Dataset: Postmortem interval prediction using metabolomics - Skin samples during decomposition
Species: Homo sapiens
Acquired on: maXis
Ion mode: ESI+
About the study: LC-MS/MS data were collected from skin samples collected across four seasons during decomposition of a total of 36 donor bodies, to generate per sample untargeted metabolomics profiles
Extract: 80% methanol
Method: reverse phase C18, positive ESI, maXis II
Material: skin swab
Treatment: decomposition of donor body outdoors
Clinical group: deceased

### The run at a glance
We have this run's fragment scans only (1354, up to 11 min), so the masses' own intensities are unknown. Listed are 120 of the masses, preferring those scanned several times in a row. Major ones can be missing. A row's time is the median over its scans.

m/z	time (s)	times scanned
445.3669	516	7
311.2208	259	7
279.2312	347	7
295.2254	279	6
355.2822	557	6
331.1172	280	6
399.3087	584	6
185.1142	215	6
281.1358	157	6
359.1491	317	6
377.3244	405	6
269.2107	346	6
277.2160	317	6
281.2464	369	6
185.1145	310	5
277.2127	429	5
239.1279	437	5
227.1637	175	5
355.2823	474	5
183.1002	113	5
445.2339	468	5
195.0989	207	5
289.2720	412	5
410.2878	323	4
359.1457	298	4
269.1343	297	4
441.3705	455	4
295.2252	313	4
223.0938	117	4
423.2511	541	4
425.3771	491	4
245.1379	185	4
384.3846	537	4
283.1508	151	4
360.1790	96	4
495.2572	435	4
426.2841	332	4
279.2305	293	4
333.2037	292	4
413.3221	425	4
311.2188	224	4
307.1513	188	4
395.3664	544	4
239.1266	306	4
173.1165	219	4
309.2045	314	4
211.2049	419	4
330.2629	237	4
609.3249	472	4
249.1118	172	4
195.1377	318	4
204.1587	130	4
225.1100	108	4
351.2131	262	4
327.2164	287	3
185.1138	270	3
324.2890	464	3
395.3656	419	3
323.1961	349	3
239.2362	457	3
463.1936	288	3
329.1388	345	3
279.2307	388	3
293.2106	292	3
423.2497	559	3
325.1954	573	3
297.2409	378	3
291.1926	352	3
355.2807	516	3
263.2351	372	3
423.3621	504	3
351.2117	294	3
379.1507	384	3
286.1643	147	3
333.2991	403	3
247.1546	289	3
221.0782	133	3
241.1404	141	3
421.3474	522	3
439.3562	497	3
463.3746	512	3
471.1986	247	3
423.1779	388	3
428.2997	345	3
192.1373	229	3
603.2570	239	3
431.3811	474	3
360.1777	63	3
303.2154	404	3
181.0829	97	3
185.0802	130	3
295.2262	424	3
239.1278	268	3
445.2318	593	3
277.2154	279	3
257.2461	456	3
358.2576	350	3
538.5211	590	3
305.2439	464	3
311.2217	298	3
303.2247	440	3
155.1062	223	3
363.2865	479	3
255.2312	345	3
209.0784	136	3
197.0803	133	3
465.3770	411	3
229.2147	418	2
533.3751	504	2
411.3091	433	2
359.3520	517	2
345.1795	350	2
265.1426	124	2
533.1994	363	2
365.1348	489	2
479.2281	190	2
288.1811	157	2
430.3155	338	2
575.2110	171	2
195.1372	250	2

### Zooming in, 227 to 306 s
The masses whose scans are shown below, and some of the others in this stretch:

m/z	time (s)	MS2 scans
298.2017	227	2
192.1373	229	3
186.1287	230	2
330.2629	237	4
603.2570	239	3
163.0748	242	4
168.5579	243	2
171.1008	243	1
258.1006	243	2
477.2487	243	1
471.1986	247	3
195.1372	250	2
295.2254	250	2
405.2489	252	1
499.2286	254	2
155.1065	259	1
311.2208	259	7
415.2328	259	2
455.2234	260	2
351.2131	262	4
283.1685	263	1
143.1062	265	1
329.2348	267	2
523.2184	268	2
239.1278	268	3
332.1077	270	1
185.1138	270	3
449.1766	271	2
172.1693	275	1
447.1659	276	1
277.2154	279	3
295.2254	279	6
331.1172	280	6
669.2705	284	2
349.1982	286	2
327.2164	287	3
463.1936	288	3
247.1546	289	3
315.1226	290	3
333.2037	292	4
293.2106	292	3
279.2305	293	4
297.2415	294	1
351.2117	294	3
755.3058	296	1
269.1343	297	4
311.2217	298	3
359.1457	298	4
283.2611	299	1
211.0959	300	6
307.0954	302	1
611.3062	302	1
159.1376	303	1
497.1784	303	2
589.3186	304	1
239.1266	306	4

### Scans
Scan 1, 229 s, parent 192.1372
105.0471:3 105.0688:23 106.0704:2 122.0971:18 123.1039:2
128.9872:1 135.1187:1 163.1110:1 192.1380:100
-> C12H18NO+; most likely C12H17NO as [M+H]+. No structure assigned. Estimated probability 0.99.
Chance of each structure for C12H17NO [M+H]+:
  N-Phenethylisobutyramide, CC(C)C(=O)NCCc1ccccc1 (0.24)
  C4 0 N-Acyl 2-phenylethylamine, CCCC(=O)NCCc1ccccc1 (0.13)
  something else (0.63)
Assigned peaks:
  105.0688: C8H9+
  122.0971: C8H12N+
  135.1187: C10H15+
  163.1110: C11H15O+
  192.1380: C12H18NO+ precursor

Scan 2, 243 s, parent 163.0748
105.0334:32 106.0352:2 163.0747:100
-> Ion formula C10H11O2+; adduct and structure open. Estimated probability 1.00.
Chance of each structure:
  Allyl benzoate, C=CCOC(=O)c1ccccc1 as [M+H]+ (0.38)
  Benzoylacetone, CC(=O)CC(=O)c1ccccc1 as [M+H]+ (0.11)
  3-hydroxypropyl benzoate, O=C(OCCCO)c1ccccc1 as [M+H-H2O]+ (0.06)
  something else (0.45)
Assigned peaks:
  105.0334: C7H5O+
  163.0747: C10H11O2+ precursor

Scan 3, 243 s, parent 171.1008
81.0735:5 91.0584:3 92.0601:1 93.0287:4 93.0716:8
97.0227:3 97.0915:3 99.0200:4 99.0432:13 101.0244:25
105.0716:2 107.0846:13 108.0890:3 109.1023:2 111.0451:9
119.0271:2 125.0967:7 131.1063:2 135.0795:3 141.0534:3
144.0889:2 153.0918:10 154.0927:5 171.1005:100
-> Ion formula C9H15O3+; adduct and structure open. Estimated probability 1.00.
Assigned peaks:
  93.0716: C7H9+
  99.0432: C5H7O2+
  101.0244: C4H5O3+
  105.0716: C8H9+
  107.0846: C8H11+
  109.1023: C8H13+
  111.0451: C6H7O2+
  125.0967: C8H13O+
  135.0795: C9H11O+
  141.0534: C7H9O3+
  153.0918: C9H13O2+
  171.1005: C9H15O3+ precursor

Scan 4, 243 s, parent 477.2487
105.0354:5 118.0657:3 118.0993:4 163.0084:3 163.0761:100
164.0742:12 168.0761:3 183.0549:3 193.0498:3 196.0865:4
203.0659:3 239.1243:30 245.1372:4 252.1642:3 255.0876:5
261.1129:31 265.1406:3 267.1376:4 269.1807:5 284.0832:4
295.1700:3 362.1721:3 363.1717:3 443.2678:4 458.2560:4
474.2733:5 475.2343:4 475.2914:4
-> C26H37O8+; most likely C13H18O4 as [2M+H]+. No structure assigned. Estimated probability 0.93. Likely class: Benzene and substituted derivatives. Another ion of the same compound would help confirm this.
Assigned peaks:
  163.0761: C10H11O2+
  255.0876: C12H15O6+
  261.1129: C15H17O4+

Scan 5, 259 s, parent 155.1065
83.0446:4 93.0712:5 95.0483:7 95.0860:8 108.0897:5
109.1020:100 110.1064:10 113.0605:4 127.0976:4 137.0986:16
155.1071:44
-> C9H15O2+; most likely C9H14O2 as [M+H]+. No structure assigned. Estimated probability 0.97.
Chance of each structure for C9H14O2 [M+H]+:
  2-nonen-4-olide, CCCCCC1C=CC(=O)O1 (0.43)
  2-butan-2-yl-2,3-dihydropyran-6-one, CCC(C)C1CC=CC(=O)O1 (0.05)
  2-butyl-3-methyl-2H-furan-5-one, CCCCC1OC(=O)C=C1C (0.03)
  something else (0.49)
Assigned peaks:
  93.0712: C7H9+
  95.0483: C6H7O+
  95.0860: C7H11+
  109.1020: C8H13+
  155.1071: C9H15O2+ precursor

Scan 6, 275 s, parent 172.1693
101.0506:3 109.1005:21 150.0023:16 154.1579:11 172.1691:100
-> C10H22NO+; most likely C10H21NO as [M+H]+. No structure assigned. Estimated probability 0.90.
Chance of each structure for C10H21NO [M+H]+:
  1-[(1R,2S)-2-(dimethylamino)-1-methylcyclopentyl]ethanol, CC(O)C1(C)CCCC1N(C)C (0.07)
  2-(dimethylamino)-3,5-dimethylcyclohexan-1-ol, CC1CC(C)C(N(C)C)C(O)C1 (0.03)
  [1-[(dimethylamino)methyl]cyclohexyl]methanol, CN(C)CC1(CO)CCCCC1 (0.03)
  something else (0.87)
Assigned peaks:
  109.1005: C8H13+
  154.1579: C10H20N+
  172.1691: C10H22NO+ precursor

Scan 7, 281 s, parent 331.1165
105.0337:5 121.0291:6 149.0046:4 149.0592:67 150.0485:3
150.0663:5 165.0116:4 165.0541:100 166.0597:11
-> C18H19O6+; most likely C18H18O6 as [M+H]+. No structure assigned. Estimated probability 0.93.
Chance of each structure for C18H18O6 [M+H]+:
  O=C(OCCOCCOC(=O)c1ccc(O)cc1)c1ccccc1 (in silico) (0.15)
  O=C(OCCOCCOC(=O)c1ccccc1O)c1ccccc1 (in silico) (0.03)
  something else (0.82)
Assigned peaks:
  105.0337: C7H5O+
  121.0291: C7H5O2+
  149.0592: C9H9O2+
  165.0541: C9H9O3+

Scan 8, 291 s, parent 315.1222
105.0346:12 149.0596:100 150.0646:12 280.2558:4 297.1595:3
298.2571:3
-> [M+H]+ of C18H18O5, probably Diethylene glycol dibenzoate, O=C(OCCOCCOC(=O)c1ccccc1)c1ccccc1. This scan alone may not settle the call. Estimated probability 0.87.
Chance of each structure for C18H18O5 [M+H]+:
  Diethylene glycol dibenzoate, O=C(OCCOCCOC(=O)c1ccccc1)c1ccccc1 (0.87)
  something else (0.13)
Assigned peaks:
  105.0346: C7H5O+ benzoyl
  149.0596: C9H9O2+

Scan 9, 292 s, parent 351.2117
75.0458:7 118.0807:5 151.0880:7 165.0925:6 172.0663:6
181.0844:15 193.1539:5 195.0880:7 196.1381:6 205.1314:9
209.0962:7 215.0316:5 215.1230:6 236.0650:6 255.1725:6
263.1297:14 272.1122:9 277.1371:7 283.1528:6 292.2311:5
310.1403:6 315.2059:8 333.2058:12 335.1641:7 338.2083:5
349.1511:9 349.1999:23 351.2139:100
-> Ion formula probably C20H31O5+. This scan alone may not settle the call.

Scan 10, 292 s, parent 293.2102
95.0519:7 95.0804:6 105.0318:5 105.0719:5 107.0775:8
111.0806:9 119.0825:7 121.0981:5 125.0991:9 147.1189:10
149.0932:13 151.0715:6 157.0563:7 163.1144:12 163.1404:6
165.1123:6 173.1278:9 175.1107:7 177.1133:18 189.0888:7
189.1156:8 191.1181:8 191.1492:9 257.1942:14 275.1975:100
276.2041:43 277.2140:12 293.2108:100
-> Ion formula C18H29O3+; adduct and structure open. This scan alone may not settle the call.

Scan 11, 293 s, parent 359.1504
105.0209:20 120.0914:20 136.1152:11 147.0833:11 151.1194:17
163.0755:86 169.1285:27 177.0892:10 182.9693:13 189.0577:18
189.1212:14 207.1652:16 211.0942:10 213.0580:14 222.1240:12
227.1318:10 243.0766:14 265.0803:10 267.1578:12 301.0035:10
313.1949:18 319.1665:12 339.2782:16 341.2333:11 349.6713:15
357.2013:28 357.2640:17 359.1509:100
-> Ion formula C20H23O6+; adduct and structure open. This scan alone may not settle the call.

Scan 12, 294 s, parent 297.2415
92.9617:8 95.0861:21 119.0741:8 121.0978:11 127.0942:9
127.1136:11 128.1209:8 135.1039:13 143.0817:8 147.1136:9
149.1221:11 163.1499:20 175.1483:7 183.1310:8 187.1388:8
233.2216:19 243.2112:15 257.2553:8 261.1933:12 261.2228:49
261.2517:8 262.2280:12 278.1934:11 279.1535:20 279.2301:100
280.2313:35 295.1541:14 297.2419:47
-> Ion formula C18H33O3+; adduct and structure open. Estimated probability 0.99.
Assigned peaks:
  95.0861: C7H11+
  127.1136: C8H15O+
  163.1499: C12H19+
  243.2112: C18H27+
  261.2228: C18H29O+
  279.2301: C18H31O2+
  297.2419: C18H33O3+ precursor

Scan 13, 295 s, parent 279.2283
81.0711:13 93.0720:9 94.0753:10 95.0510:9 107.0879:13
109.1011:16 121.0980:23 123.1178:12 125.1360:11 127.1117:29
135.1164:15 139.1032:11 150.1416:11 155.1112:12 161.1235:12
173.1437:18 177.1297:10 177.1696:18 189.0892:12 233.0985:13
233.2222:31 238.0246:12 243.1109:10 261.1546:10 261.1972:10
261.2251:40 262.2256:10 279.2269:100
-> Mass differences fit CH2O2 to 233.2222.

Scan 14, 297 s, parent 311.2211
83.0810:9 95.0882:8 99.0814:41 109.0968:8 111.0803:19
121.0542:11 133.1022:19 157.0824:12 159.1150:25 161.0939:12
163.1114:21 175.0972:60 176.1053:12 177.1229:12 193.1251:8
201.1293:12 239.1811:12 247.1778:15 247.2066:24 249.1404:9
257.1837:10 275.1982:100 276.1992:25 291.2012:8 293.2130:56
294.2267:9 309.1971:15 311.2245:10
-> Ion formula C18H31O4+; adduct and structure open. Estimated probability 1.00.
Assigned peaks:
  99.0814: C6H11O+
  111.0803: C7H11O+
  133.1022: C10H13+
  163.1114: C11H15O+
  175.0972: C8H15O4+
  239.1811: C18H23+
  247.2066: C17H27O+
  275.1982: C18H27O2+
  293.2130: C18H29O3+
  311.2245: C18H31O4+ precursor

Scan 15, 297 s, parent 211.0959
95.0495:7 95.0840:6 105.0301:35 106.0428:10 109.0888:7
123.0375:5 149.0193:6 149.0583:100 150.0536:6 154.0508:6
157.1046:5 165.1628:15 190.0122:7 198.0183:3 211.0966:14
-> C11H15O4+; most likely C11H14O4 as [M+H]+. No structure assigned. Estimated probability 0.78.
Chance of each structure for C11H14O4 [M+H]+:
  2-(2-Hydroxyethoxy)ethyl benzoate, O=C(OCCOCCO)c1ccccc1 (0.35)
  something else (0.65)
Assigned peaks:
  95.0495: C6H7O+
  95.0840: C7H11+
  149.0583: C9H9O2+
  211.0966: C11H15O4+ precursor

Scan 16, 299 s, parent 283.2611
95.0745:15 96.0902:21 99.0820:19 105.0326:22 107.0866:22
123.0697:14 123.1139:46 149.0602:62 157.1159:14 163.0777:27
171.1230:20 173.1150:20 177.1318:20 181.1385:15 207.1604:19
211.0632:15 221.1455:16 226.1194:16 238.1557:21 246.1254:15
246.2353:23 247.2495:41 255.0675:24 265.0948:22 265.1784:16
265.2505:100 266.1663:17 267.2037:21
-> Ion formula probably C18H35O2+. Some main peaks are unassigned, so the spectrum may be mixed.

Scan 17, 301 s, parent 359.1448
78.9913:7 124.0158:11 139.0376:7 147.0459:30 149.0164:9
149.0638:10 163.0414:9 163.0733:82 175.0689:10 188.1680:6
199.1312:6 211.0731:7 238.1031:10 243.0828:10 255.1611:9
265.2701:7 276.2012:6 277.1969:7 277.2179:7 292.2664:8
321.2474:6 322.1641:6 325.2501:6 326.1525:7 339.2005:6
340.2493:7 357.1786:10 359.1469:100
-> Ion formula probably C18H24NaO6+. Estimated probability 0.58.
Assigned peaks:
  147.0459: C9H7O2+
  163.0733: C8H12NaO2+
  211.0731: C12H12NaO2+
  243.0828: C9H16NaO6+
  255.1611: C14H23O4+
  359.1469: C18H24NaO6+ precursor

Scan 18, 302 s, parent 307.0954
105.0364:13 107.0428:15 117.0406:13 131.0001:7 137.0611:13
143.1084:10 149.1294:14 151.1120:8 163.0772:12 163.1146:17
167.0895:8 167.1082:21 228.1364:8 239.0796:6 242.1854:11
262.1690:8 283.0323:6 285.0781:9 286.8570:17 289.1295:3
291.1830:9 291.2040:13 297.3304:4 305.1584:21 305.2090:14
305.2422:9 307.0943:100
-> Ion formula probably C17H16NaO4+. Another ion of the same compound would help confirm this.

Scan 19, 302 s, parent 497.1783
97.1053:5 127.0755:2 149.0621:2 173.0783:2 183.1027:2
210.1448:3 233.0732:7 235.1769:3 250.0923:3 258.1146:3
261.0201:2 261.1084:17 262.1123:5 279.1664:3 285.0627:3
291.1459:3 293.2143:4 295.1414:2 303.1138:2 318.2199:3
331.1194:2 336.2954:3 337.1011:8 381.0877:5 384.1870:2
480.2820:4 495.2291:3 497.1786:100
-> Ion formula C25H30NaO9+; adduct and structure open. This scan alone may not settle the call.

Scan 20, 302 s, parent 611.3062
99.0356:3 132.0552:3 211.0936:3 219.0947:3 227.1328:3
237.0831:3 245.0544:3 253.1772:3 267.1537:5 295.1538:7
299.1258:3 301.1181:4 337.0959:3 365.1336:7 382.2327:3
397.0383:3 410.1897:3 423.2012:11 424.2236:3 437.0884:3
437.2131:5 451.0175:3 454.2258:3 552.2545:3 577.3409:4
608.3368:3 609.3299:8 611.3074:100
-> Ion formula C29H48NaO12+; adduct and structure open. Another ion of the same compound would help confirm this.

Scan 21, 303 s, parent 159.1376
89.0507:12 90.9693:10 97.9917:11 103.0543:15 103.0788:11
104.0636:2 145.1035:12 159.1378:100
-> Ion formula C9H19O2+; adduct and structure open. This scan alone may not settle the call.

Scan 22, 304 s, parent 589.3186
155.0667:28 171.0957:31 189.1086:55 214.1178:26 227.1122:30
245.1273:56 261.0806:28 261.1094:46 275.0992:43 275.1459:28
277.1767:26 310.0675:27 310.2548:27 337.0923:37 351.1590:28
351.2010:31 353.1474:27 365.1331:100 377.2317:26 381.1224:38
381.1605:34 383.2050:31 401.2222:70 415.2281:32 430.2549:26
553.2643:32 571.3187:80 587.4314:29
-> Ion formula C29H49O12+; adduct and structure open. This scan alone may not settle the call. Some main peaks are unassigned, so the spectrum may be mixed.

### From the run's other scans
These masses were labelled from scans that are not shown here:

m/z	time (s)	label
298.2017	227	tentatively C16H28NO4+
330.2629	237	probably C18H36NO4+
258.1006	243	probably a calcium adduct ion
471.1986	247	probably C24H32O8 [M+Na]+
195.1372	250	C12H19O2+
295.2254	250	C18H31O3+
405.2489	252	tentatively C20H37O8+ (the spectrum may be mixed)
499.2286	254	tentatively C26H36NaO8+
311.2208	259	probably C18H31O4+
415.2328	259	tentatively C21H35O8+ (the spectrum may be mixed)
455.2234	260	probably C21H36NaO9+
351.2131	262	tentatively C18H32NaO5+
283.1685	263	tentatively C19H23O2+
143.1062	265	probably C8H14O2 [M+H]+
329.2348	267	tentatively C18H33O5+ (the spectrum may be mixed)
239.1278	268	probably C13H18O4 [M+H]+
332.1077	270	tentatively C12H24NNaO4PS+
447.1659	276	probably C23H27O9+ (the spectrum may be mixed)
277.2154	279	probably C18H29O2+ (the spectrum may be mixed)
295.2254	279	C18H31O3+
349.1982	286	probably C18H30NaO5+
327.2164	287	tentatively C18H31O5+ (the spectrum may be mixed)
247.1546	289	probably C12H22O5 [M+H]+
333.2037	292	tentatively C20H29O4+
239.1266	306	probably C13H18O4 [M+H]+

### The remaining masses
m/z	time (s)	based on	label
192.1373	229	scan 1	probably C12H17NO [M+H]+
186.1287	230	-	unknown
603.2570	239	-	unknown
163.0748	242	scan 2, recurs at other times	C10H11O2+ (perhaps background, or a peak's tail)
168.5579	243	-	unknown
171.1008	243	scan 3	C9H15O3+
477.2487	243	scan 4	probably C13H18O4 [2M+H]+
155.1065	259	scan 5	probably C9H14O2 [M+H]+
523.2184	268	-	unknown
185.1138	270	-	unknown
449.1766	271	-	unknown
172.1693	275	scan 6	probably C10H21NO [M+H]+
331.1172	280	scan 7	probably C18H18O6 [M+H]+
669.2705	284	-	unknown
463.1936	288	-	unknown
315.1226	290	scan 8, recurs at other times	likely Diethylene glycol dibenzoate, C18H18O5 [M+H]+, usually a lab contaminant (perhaps background, or a peak's tail)
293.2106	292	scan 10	probably C18H29O3+
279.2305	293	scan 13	unknown
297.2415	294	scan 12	C18H33O3+
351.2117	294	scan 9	tentatively C20H31O5+
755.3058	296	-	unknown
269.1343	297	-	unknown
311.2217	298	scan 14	C18H31O4+
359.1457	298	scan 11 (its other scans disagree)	probably C20H23O6+
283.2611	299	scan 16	tentatively C18H35O2+ (the spectrum may be mixed)
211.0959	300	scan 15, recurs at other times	probably C11H14O4 [M+H]+ (perhaps background, or a peak's tail)
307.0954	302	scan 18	tentatively C17H16NaO4+
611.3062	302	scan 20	probably C29H48NaO12+
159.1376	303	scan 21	probably C9H19O2+
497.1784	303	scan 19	probably C25H30NaO9+
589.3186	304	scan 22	probably C29H49O12+ (the spectrum may be mixed)